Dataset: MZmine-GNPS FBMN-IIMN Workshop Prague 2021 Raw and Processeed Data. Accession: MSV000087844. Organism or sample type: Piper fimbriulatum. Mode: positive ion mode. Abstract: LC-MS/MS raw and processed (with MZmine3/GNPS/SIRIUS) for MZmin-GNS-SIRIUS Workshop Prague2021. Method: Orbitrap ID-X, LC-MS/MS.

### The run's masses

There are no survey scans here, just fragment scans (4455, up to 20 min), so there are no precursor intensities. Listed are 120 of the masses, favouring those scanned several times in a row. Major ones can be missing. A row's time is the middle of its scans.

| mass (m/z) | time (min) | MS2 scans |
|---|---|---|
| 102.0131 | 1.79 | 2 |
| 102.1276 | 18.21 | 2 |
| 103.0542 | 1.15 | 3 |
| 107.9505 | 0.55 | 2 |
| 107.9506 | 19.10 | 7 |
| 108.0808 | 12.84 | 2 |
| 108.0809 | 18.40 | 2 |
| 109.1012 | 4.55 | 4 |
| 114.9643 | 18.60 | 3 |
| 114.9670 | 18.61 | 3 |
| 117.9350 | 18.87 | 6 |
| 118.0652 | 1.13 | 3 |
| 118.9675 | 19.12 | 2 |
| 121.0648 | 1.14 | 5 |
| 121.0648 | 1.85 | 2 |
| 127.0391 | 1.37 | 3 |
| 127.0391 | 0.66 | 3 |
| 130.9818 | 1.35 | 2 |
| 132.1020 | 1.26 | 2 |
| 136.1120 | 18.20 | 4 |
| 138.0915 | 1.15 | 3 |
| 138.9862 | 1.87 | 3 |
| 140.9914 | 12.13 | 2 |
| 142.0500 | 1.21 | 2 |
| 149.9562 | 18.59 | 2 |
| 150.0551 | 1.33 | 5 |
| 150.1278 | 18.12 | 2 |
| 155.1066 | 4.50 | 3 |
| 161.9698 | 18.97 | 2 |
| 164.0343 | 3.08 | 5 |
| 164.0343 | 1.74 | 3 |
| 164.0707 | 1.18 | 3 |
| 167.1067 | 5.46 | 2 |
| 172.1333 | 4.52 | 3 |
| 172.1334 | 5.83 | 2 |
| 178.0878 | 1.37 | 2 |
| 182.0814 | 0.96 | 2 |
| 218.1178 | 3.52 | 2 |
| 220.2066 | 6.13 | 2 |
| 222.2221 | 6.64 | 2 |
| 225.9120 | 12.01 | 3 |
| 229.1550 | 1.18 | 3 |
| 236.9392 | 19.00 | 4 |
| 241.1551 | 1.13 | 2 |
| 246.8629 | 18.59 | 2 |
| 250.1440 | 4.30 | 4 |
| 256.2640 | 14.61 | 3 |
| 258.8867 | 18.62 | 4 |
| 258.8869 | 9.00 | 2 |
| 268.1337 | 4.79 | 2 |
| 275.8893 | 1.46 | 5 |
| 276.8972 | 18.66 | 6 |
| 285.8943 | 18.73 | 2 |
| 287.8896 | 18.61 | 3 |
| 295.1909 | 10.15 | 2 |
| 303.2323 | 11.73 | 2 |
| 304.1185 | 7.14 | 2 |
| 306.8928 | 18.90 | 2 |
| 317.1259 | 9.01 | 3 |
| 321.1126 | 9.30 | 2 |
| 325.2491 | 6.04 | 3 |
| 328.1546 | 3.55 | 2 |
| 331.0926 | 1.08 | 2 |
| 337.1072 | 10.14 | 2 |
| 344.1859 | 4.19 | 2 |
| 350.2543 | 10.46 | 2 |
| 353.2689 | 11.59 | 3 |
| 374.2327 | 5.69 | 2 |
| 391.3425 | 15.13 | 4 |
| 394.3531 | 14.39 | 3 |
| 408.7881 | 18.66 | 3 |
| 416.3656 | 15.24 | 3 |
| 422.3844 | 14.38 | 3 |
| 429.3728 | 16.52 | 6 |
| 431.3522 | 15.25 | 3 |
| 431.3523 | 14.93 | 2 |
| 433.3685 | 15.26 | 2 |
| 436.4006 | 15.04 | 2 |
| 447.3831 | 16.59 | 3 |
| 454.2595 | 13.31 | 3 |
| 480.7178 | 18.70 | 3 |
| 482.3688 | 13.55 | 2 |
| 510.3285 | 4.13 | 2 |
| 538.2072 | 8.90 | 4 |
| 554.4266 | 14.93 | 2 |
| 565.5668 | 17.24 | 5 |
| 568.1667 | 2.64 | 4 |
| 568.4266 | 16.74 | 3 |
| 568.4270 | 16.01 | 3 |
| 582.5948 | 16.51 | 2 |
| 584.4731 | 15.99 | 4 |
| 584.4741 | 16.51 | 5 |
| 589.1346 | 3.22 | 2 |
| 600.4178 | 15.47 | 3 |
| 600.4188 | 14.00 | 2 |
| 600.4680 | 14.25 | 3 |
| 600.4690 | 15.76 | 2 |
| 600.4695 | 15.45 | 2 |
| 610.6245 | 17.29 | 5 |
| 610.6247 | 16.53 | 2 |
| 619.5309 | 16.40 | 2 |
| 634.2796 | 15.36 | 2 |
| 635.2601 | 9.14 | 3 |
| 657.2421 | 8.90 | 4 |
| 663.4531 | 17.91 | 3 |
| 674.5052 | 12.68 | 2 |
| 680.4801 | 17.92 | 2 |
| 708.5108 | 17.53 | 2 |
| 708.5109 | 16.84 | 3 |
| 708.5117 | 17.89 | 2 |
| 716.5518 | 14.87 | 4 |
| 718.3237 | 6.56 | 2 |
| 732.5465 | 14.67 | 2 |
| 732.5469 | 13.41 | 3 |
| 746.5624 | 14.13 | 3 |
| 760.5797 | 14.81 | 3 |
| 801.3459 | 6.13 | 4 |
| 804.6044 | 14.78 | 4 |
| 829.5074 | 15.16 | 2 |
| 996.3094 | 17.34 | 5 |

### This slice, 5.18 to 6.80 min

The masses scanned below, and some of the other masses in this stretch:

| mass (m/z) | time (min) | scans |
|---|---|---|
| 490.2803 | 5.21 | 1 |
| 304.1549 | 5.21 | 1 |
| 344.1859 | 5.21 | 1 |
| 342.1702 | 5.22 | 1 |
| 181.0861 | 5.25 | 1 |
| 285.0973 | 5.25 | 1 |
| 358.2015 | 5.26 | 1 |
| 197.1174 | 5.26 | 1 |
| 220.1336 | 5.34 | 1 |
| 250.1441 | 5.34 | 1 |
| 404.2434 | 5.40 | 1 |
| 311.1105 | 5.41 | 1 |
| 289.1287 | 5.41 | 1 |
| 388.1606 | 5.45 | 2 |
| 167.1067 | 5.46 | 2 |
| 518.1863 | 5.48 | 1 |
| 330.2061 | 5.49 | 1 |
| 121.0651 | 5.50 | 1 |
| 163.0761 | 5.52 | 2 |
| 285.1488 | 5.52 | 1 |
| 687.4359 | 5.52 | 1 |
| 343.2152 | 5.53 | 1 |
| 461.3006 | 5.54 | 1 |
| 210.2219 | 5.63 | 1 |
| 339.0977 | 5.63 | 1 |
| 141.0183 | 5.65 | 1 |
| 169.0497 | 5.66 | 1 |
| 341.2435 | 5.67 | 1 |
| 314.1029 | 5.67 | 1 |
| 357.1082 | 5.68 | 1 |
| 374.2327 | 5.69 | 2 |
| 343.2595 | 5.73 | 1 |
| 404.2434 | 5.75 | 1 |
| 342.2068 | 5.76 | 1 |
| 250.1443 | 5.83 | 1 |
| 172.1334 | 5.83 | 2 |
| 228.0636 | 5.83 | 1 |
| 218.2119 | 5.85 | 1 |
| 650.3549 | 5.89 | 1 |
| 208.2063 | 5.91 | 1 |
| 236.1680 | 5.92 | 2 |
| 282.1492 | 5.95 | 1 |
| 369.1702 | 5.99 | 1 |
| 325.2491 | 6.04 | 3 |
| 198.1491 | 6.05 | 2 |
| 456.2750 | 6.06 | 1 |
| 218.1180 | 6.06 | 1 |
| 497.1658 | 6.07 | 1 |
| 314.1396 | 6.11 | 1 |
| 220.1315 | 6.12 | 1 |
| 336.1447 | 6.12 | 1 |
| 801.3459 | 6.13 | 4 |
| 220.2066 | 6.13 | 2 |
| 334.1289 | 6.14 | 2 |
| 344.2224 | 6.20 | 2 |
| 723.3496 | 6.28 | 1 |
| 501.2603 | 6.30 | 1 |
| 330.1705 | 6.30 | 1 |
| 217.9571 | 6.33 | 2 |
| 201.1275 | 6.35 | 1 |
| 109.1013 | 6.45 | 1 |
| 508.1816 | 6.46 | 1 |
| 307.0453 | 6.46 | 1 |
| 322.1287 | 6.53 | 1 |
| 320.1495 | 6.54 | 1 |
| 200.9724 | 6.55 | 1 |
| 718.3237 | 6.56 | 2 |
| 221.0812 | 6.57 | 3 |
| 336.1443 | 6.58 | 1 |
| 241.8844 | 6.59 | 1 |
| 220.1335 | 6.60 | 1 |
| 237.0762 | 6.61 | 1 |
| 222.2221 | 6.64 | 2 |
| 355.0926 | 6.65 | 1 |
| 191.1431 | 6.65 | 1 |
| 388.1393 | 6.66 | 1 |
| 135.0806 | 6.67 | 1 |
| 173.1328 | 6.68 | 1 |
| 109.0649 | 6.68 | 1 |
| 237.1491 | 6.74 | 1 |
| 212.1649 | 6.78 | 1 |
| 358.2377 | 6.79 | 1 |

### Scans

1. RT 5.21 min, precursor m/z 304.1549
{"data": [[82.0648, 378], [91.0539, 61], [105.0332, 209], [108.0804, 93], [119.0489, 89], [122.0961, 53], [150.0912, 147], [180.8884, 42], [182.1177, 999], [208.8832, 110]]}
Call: C17H21NO4, seen as [M+H]+. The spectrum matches Cocaine, COC(=O)C1C(OC(=O)c2ccccc2)CC2CCC1N2C (MSI level 2).
Annotated peaks:
- 182.1177 = C10H16NO2+ (piece *C1CC2CCC(C1C(=O)OC)N2C)
- 150.0912 = C9H12NO+
- 122.0961 = C8H12N+
- 119.0489 = C8H7O+
- 108.0804 = C7H10N+
- 105.0332 = C7H5O+ benzoyl
- 91.0539 = C7H7+
- 82.0648 = C5H8N+

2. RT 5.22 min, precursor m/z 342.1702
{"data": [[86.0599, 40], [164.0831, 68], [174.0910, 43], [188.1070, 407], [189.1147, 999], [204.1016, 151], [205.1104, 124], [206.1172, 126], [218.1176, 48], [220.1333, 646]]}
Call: Composition C20H24NO4+; not identified further.
Annotated peaks:
- 220.1333 = C13H18NO2+
- 218.1176 = C13H16NO2+
- 206.1172 = C12H16NO2+
- 204.1016 = C12H14NO2+
- 189.1147 = C12H15NO+•
- 188.1070 = C12H14NO+
- 174.0910 = C11H12NO+

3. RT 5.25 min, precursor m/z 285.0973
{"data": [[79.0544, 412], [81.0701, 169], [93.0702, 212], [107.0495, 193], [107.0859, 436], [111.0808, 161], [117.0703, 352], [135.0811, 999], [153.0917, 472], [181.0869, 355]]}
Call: Composition C13H17O7+; not identified further.
Annotated peaks:
- 117.0703 = C9H9+
- 111.0808 = C7H11O+
- 107.0859 = C8H11+
- 107.0495 = C7H7O+
- 93.0702 = C7H9+
- 81.0701 = C6H9+
- 79.0544 = C6H7+

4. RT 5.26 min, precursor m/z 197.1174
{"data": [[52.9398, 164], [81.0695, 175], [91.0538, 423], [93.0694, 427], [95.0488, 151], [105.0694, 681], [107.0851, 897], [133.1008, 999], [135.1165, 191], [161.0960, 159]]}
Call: C11H16O3, [M+H]+: Loliolide or an isomer (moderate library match). CC1(C)CC(O)CC2(C)OC(=O)C=C12.
Annotated peaks:
- 161.0960 = C11H13O+ loss of 2 H2O
- 135.1165 = C10H15+ loss of CH2O3
- 133.1008 = C10H13+ loss of CH2O2 + H2O
- 107.0851 = C8H11+ loss of C3H6O3
- 105.0694 = C8H9+ loss of C3H8O3
- 95.0488 = C6H7O+
- 93.0694 = C7H9+
- 91.0538 = C7H7+
- 81.0695 = C6H9+

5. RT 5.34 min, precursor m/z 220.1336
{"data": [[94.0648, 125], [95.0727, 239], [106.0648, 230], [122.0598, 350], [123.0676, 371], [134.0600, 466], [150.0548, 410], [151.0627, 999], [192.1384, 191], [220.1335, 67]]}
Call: Likely formula C13H17NO2 ([M+H]+, ion C13H18NO2+).
Annotated peaks:
- 220.1335 = C13H18NO2+ (precursor)
- 192.1384 = C12H18NO+ loss of CO
- 151.0627 = C8H9NO2+•
- 150.0548 = C8H8NO2+ loss of C5H10
- 134.0600 = C8H8NO+ loss of C5H10O
- 123.0676 = C7H9NO+•
- 122.0598 = C7H8NO+ loss of C6H10O
- 106.0648 = C7H8N+
- 94.0648 = C6H8N+

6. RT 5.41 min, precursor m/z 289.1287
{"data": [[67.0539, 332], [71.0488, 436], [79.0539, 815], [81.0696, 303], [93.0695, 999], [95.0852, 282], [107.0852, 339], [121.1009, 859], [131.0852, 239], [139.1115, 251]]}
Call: Likely formula C13H20O7 ([M+H]+, ion C13H21O7+).
Annotated peaks:
- 139.1115 = C9H15O+
- 131.0852 = C10H11+
- 121.1009 = C9H13+
- 107.0852 = C8H11+
- 95.0852 = C7H11+
- 93.0695 = C7H9+
- 81.0696 = C6H9+
- 79.0539 = C6H7+
- 71.0488 = C4H7O+
- 67.0539 = C5H7+

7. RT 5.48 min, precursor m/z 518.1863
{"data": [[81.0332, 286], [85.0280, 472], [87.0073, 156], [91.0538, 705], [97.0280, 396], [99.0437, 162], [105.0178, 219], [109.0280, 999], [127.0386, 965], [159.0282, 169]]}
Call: Likely formula C22H28O13 ([M+NH4]+, ion C22H32NO13+).
Annotated peaks:
- 159.0282 = C6H7O5+
- 127.0386 = C6H7O3+
- 109.0280 = C6H5O2+
- 105.0178 = C3H5O4+
- 99.0437 = C5H7O2+
- 97.0280 = C5H5O2+
- 91.0538 = C7H7+
- 87.0073 = C3H3O3+
- 85.0280 = C4H5O2+
- 81.0332 = C5H5O+

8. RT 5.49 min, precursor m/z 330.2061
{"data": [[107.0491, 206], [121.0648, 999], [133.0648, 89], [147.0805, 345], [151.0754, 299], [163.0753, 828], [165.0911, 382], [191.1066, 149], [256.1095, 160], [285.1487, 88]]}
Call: Ion formula probably C20H28NO3+.
Annotated peaks:
- 285.1487 = C18H21O3+ loss of C2H7N
- 256.1095 = C16H16O3+•
- 191.1066 = C12H15O2+
- 165.0911 = C10H13O2+
- 163.0753 = C10H11O2+
- 151.0754 = C9H11O2+
- 147.0805 = C10H11O+
- 133.0648 = C9H9O+
- 121.0648 = C8H9O+
- 107.0491 = C7H7O+

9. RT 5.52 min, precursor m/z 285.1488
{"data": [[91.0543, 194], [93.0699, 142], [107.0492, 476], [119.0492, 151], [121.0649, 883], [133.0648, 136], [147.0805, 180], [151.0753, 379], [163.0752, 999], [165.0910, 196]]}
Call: Composition C18H21O3+; not identified further.
Annotated peaks:
- 165.0910 = C10H13O2+
- 163.0752 = C10H11O2+
- 151.0753 = C9H11O2+
- 147.0805 = C10H11O+
- 133.0648 = C9H9O+
- 121.0649 = C8H9O+
- 119.0492 = C8H7O+
- 107.0492 = C7H7O+
- 93.0699 = C7H9+
- 91.0543 = C7H7+

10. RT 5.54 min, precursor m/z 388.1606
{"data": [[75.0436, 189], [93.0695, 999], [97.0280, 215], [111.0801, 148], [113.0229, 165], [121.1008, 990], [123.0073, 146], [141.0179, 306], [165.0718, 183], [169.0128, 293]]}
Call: Likely formula C17H22O9 ([M+NH4]+, ion C17H26NO9+).
Annotated peaks:
- 169.0128 = C7H5O5+
- 141.0179 = C6H5O4+
- 121.1008 = C9H13+
- 113.0229 = C5H5O3+
- 111.0801 = C7H11O+
- 97.0280 = C5H5O2+
- 93.0695 = C7H9+
- 75.0436 = C3H7O2+

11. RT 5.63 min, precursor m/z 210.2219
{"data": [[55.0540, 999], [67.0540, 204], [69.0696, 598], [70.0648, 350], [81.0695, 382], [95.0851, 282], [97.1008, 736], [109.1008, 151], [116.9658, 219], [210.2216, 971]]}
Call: Composition C14H28N+; not identified further.
Annotated peaks:
- 210.2216 = C14H28N+ (precursor)
- 109.1008 = C8H13+
- 97.1008 = C7H13+
- 95.0851 = C7H11+
- 81.0695 = C6H9+
- 70.0648 = C4H8N+
- 69.0696 = C5H9+
- 67.0540 = C5H7+
- 55.0540 = C4H7+

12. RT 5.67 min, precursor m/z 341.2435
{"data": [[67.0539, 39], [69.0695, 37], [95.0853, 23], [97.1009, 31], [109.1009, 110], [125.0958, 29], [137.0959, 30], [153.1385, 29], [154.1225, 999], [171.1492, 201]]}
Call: Likely formula C18H32N2O4 ([M+H]+, ion C18H33N2O4+).
Annotated peaks:
- 171.1492 = C9H19N2O+
- 154.1225 = C9H16NO+
- 109.1009 = C8H13+

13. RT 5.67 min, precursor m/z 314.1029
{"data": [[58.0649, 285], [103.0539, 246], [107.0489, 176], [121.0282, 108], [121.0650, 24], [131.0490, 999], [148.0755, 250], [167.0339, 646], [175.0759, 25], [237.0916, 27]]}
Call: Likely formula C17H15NO5 ([M+H]+, ion C17H16NO5+).
Annotated peaks:
- 167.0339 = C8H7O4+
- 148.0755 = C9H10NO+
- 131.0490 = C9H7O+
- 121.0282 = C7H5O2+
- 107.0489 = C7H7O+
- 103.0539 = C8H7+
- 58.0649 = C3H8N+

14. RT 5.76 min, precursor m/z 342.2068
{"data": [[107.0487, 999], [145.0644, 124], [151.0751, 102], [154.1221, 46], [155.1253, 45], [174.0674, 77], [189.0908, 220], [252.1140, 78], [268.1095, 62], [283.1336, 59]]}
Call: Composition C21H28NO3+; not identified further.
Annotated peaks:
- 189.0908 = C12H13O2+
- 154.1221 = C9H16NO+
- 151.0751 = C9H11O2+
- 145.0644 = C10H9O+
- 107.0487 = C7H7O+

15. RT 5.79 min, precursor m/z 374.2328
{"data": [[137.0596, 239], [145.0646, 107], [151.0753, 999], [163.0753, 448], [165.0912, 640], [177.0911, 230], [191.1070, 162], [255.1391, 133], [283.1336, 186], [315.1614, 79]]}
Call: Composition C22H32NO4+; not identified further.
Annotated peaks:
- 191.1070 = C12H15O2+
- 177.0911 = C11H13O2+
- 165.0912 = C10H13O2+
- 163.0753 = C10H11O2+
- 151.0753 = C9H11O2+
- 145.0646 = C10H9O+
- 137.0596 = C8H9O2+

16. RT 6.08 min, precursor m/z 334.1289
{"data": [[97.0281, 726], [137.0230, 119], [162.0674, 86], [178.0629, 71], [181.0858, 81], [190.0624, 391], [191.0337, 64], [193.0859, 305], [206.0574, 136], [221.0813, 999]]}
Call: Composition C17H20NO6+; not identified further.
Annotated peaks:
- 206.0574 = C11H10O4+•
- 193.0859 = C11H13O3+
- 191.0337 = C10H7O4+
- 190.0624 = C11H10O3+•
- 181.0858 = C10H13O3+
- 137.0230 = C7H5O3+
- 97.0281 = C5H5O2+

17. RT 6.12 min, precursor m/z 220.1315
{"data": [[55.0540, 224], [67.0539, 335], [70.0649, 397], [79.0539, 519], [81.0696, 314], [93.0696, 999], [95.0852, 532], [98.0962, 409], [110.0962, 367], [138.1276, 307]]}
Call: Ion formula probably C11H19NNaO2+. Another ion of the same compound would help confirm this.
Annotated peaks:
- 138.1276 = C9H16N+ loss of C2H3NaO2
- 110.0962 = C7H12N+
- 98.0962 = C6H12N+
- 95.0852 = C7H11+
- 93.0696 = C7H9+
- 81.0696 = C6H9+
- 79.0539 = C6H7+
- 70.0649 = C4H8N+
- 67.0539 = C5H7+
- 55.0540 = C4H7+

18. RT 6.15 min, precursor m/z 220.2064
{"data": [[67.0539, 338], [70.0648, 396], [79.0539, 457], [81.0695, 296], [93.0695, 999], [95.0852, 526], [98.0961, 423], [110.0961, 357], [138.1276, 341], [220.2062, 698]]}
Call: Composition C15H26N+; not identified further.
Annotated peaks:
- 220.2062 = C15H26N+ (precursor)
- 138.1276 = C9H16N+ loss of C6H10
- 110.0961 = C7H12N+
- 98.0961 = C6H12N+
- 95.0852 = C7H11+
- 93.0695 = C7H9+
- 81.0695 = C6H9+
- 79.0539 = C6H7+
- 70.0648 = C4H8N+
- 67.0539 = C5H7+

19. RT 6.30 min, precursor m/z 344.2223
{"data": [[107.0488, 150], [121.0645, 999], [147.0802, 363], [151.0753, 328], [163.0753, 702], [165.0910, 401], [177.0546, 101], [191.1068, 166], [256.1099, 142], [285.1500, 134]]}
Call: Ion formula probably C21H30NO3+.
Annotated peaks:
- 191.1068 = C12H15O2+
- 177.0546 = C10H9O3+
- 165.0910 = C10H13O2+
- 163.0753 = C10H11O2+
- 151.0753 = C9H11O2+
- 147.0802 = C10H11O+
- 121.0645 = C8H9O+
- 107.0488 = C7H7O+

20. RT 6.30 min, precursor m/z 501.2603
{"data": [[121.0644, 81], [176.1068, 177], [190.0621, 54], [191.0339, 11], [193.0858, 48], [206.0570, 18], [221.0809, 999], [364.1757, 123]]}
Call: Likely formula C27H36N2O7 ([M+H]+, ion C27H37N2O7+).
Annotated peaks:
- 364.1757 = C19H26NO6+
- 221.0809 = C12H13O4+
- 193.0858 = C11H13O3+
- 176.1068 = C11H14NO+
- 121.0644 = C8H9O+

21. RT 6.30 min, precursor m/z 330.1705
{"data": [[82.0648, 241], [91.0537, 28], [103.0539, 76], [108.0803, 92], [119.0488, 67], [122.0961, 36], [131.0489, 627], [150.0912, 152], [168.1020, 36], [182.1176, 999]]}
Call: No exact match. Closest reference: Cocaine, COC(=O)C1C(OC(=O)c2ccccc2)CC2CCC1N2C ([M+H]+ 304.1543), shifted by +26.0157 (+C2H2). That gives C19H23NO4 ([M+H]+). Suggests C2H2 more (two carbons and a double bond). The link is tentative.
Annotated peaks:
- 182.1176 = C10H16NO2+
- 150.0912 = C9H12NO+
- 131.0489 = C9H7O+
- 122.0961 = C8H12N+
- 119.0488 = C8H7O+
- 108.0803 = C7H10N+
- 103.0539 = C8H7+
- 91.0537 = C7H7+
- 82.0648 = C5H8N+

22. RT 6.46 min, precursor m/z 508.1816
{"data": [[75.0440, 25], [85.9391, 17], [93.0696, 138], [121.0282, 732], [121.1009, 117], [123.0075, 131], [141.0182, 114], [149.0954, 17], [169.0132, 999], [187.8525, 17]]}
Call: Best formula C24H26O11 as [M+NH4]+; not identified further.
Annotated peaks:
- 169.0132 = C7H5O5+
- 141.0182 = C6H5O4+
- 121.1009 = C9H13+
- 121.0282 = C7H5O2+
- 93.0696 = C7H9+

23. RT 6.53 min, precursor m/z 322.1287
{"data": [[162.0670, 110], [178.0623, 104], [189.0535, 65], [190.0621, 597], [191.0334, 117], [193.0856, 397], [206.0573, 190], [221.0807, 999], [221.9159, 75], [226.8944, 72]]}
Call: Composition C16H20NO6+; not identified further. Class: Cinnamic acids and derivatives.
Annotated peaks:
- 221.0807 = C12H13O4+
- 206.0573 = C11H10O4+•
- 193.0856 = C11H13O3+
- 191.0334 = C10H7O4+
- 190.0621 = C11H10O3+•
- 189.0535 = C11H9O3+
- 178.0623 = C10H10O3+•
- 162.0670 = C10H10O2+•

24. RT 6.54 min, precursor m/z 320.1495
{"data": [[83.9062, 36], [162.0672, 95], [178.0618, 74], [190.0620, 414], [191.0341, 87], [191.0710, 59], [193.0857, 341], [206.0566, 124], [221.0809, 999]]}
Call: Putatively Dihydropiplartine (C17H21NO5, [M+H]+): COc1cc(C=CC(=O)N2CCCCC2=O)cc(OC)c1OC.
Annotated peaks:
- 221.0809 = C12H13O4+ (piece *C(=O)C=Cc1cc(OC)c(OC)c(OC)c1)
- 206.0566 = C11H10O4+•
- 193.0857 = C11H13O3+ (piece *C=Cc1cc(OC)c(OC)c(OC)c1)
- 190.0620 = C11H10O3+•

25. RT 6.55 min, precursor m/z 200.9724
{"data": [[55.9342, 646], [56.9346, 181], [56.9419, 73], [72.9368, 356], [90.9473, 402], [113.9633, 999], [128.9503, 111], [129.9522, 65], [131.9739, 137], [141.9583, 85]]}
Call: Reads as inorganic or metal-containing ion.

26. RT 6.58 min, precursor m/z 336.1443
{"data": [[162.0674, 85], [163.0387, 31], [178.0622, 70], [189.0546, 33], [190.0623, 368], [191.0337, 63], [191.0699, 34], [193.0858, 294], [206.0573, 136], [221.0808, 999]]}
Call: Composition C17H22NO6+; not identified further.
Annotated peaks:
- 221.0808 = C12H13O4+
- 206.0573 = C11H10O4+•
- 193.0858 = C11H13O3+
- 191.0337 = C10H7O4+
- 190.0623 = C11H10O3+•

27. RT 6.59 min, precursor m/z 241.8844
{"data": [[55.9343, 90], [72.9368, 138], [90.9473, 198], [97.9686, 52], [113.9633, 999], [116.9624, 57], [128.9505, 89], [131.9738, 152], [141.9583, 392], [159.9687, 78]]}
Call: Reads as inorganic or metal-containing ion.

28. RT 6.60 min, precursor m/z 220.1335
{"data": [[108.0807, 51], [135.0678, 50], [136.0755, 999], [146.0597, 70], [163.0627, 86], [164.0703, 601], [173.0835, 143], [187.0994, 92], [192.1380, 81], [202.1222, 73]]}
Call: Composition C13H18NO2+; not identified further.
Annotated peaks:
- 202.1222 = C13H16NO+ loss of H2O
- 192.1380 = C12H18NO+ loss of CO
- 173.0835 = C11H11NO+•
- 164.0703 = C9H10NO2+ loss of C4H8
- 146.0597 = C9H8NO+ loss of C4H10O
- 136.0755 = C8H10NO+ loss of C5H8O
- 108.0807 = C7H10N+

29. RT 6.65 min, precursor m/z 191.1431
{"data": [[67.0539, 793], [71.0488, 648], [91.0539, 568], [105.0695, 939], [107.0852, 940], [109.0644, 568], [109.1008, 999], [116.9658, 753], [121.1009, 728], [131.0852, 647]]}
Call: Composition C13H19O+; not identified further.
Chance of each structure for C13H18O [M+H]+:
- 4-(2,6,6-trimethylcyclohex-2-en-1-ylidene)but-3-en-2-one, CC(=O)C=C=C1C(C)=CCCC1(C)C 0.23
- 4-(6,6-dimethyl-2-bicyclo[3.1.1]hept-2-enyl)but-3-en-2-one, CC(=O)C=CC1=CCC2CC1C2(C)C 0.08
- not listed 0.69
Annotated peaks:
- 131.0852 = C10H11+ loss of C3H8O
- 121.1009 = C9H13+ loss of C4H6O
- 109.1008 = C8H13+ loss of C5H6O
- 109.0644 = C7H9O+ loss of C6H10
- 107.0852 = C8H11+ loss of C5H8O
- 105.0695 = C8H9+ loss of C5H10O
- 91.0539 = C7H7+
- 71.0488 = C4H7O+
- 67.0539 = C5H7+

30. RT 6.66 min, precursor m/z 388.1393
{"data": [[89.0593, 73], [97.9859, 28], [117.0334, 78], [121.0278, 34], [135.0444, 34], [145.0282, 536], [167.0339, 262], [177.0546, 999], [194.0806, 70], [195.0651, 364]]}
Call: Ion formula probably C20H22NO7+.
Annotated peaks:
- 195.0651 = C10H11O4+
- 194.0806 = C10H12NO3+
- 177.0546 = C10H9O3+
- 167.0339 = C8H7O4+
- 145.0282 = C9H5O2+
- 117.0334 = C8H5O+
- 89.0593 = C4H9O2+

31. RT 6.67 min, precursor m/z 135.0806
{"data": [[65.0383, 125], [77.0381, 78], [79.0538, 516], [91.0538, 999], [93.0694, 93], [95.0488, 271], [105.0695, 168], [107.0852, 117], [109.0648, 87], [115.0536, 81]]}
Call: Composition C9H11O+; not identified further.
Annotated peaks:
- 109.0648 = C7H9O+ loss of C2H2
- 107.0852 = C8H11+ loss of CO
- 105.0695 = C8H9+ loss of CH2O
- 95.0488 = C6H7O+ loss of C3H4
- 93.0694 = C7H9+ loss of C2H2O
- 91.0538 = C7H7+ loss of C2H4O
- 79.0538 = C6H7+ loss of C3H4O
- 77.0381 = C6H5+ loss of C3H6O
- 65.0383 = C5H5+ loss of C4H6O

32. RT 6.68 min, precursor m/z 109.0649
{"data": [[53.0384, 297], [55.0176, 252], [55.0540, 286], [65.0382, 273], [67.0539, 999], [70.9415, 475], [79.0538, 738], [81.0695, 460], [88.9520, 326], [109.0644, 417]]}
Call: Likely formula C7H8O ([M+H]+, ion C7H9O+).
Annotated peaks:
- 109.0644 = C7H9O+ (precursor)
- 81.0695 = C6H9+ loss of CO
- 79.0538 = C6H7+ loss of CH2O
- 67.0539 = C5H7+ loss of C2H2O
- 65.0382 = C5H5+ loss of C2H4O
- 55.0540 = C4H7+ loss of C3H2O
- 55.0176 = C3H3O+ loss of C4H6
- 53.0384 = C4H5+ loss of C3H4O

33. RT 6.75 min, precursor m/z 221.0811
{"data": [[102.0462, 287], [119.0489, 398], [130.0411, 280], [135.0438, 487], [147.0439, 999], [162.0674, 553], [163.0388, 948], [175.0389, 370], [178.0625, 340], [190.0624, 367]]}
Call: Composition C12H13O4+; not identified further. Class: Cinnamic acids and derivatives.
Annotated peaks:
- 190.0624 = C11H10O3+•
- 178.0625 = C10H10O3+•
- 175.0389 = C10H7O3+ loss of C2H6O
- 163.0388 = C9H7O3+ loss of C3H6O
- 162.0674 = C10H10O2+•
- 147.0439 = C9H7O2+ loss of C3H6O2
- 135.0438 = C8H7O2+ loss of C4H6O2
- 130.0411 = C9H6O+•
- 119.0489 = C8H7O+
- 102.0462 = C8H6+•

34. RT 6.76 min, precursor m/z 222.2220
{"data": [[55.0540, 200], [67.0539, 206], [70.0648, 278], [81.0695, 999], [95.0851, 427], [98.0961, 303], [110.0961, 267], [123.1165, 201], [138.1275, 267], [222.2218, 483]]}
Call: Likely formula C15H27N ([M+H]+, ion C15H28N+).
Annotated peaks:
- 222.2218 = C15H28N+ (precursor)
- 138.1275 = C9H16N+ loss of C6H12
- 123.1165 = C9H15+ loss of C6H13N
- 110.0961 = C7H12N+
- 98.0961 = C6H12N+
- 95.0851 = C7H11+
- 81.0695 = C6H9+
- 70.0648 = C4H8N+
- 67.0539 = C5H7+
- 55.0540 = C4H7+

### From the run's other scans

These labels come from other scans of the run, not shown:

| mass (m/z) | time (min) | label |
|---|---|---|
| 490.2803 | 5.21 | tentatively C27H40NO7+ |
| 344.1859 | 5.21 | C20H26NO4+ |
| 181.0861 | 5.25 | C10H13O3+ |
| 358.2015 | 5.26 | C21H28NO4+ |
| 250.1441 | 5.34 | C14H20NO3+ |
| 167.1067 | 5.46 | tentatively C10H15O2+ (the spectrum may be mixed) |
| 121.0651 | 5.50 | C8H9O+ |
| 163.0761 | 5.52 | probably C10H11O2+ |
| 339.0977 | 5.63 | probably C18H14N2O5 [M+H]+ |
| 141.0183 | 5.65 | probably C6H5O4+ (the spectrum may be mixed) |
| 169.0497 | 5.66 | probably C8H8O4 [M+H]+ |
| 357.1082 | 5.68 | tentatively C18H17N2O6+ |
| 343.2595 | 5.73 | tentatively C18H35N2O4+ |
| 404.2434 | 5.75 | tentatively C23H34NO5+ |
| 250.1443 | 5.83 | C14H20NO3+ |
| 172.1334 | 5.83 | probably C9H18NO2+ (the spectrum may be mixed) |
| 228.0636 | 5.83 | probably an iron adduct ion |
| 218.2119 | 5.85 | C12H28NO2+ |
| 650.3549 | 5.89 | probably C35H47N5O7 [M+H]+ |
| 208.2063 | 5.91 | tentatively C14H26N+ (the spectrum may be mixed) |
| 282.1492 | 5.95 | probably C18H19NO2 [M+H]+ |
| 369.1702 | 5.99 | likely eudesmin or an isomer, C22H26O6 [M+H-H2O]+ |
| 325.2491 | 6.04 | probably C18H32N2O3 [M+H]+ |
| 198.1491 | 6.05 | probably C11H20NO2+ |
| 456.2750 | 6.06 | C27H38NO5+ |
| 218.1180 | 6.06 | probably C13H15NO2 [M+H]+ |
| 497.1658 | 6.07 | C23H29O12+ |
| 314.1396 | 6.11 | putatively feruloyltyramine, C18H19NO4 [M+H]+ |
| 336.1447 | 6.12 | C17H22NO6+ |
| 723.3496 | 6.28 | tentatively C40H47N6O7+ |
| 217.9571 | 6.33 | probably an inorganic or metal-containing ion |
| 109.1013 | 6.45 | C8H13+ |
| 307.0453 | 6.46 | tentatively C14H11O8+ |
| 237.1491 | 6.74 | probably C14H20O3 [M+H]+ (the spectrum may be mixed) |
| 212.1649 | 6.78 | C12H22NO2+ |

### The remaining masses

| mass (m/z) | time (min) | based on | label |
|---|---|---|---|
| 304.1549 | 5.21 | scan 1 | putatively Cocaine, C17H21NO4 [M+H]+ |
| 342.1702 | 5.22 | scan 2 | C20H24NO4+ |
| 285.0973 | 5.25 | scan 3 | C13H17O7+ |
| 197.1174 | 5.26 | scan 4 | tentatively Loliolide or an isomer, C11H16O3 [M+H]+ |
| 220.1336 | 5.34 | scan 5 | probably C13H17NO2 [M+H]+ |
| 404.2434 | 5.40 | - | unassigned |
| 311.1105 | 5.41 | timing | probably [M+Na]+ of the molecule that gives 289.1287 (C13H20O7) |
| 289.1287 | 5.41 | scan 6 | probably C13H20O7 [M+H]+ |
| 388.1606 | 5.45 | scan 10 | probably C17H22O9 [M+NH4]+ |
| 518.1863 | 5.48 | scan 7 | probably C22H28O13 [M+NH4]+ |
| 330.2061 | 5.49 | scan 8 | tentatively C20H28NO3+ |
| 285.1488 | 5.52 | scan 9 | C18H21O3+ |
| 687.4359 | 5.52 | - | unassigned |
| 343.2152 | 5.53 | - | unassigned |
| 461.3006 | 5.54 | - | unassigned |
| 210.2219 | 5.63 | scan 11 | C14H28N+ |
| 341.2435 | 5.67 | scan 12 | probably C18H32N2O4 [M+H]+ |
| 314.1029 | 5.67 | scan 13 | probably C17H15NO5 [M+H]+ |
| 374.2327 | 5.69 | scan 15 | C22H32NO4+ |
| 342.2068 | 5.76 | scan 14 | C21H28NO3+ |
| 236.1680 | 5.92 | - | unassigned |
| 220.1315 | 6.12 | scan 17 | tentatively C11H19NNaO2+ |
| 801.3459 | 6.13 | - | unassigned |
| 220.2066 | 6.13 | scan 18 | C15H26N+ |
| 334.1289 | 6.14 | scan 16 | C17H20NO6+ |
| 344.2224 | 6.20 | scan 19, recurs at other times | tentatively C21H30NO3+ (perhaps background, or a peak's tail) |
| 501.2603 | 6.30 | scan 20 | probably C27H36N2O7 [M+H]+ |
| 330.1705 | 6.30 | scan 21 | probably C19H23NO4 [M+H]+ |
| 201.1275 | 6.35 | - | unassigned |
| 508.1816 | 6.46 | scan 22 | probably C24H26O11 [M+NH4]+ |
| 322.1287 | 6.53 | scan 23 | C16H20NO6+ |
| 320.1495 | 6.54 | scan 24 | putatively Dihydropiplartine, C17H21NO5 [M+H]+ |
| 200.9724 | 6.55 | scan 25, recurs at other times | probably an inorganic or metal-containing ion (perhaps background, or a peak's tail) |
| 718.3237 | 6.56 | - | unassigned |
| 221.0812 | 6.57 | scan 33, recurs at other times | C12H13O4+ (perhaps background, or a peak's tail) |
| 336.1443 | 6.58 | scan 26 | C17H22NO6+ |
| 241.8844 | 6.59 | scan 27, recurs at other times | probably an inorganic or metal-containing ion (perhaps background, or a peak's tail) |
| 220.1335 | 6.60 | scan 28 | C13H18NO2+ |
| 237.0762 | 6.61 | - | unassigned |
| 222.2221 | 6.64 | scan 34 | probably C15H27N [M+H]+ |
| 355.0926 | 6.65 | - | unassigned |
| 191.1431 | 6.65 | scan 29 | C13H19O+ |
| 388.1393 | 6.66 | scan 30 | tentatively C20H22NO7+ |
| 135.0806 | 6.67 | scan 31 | C9H11O+ |
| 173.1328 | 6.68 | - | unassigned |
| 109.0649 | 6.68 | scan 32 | probably C7H8O [M+H]+ |
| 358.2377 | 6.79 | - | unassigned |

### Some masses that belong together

- At 5.41 min, 2 masses probably come from one molecule, C13H20O7: 289.1287 [M+H]+ and 311.1105 [M+Na]+.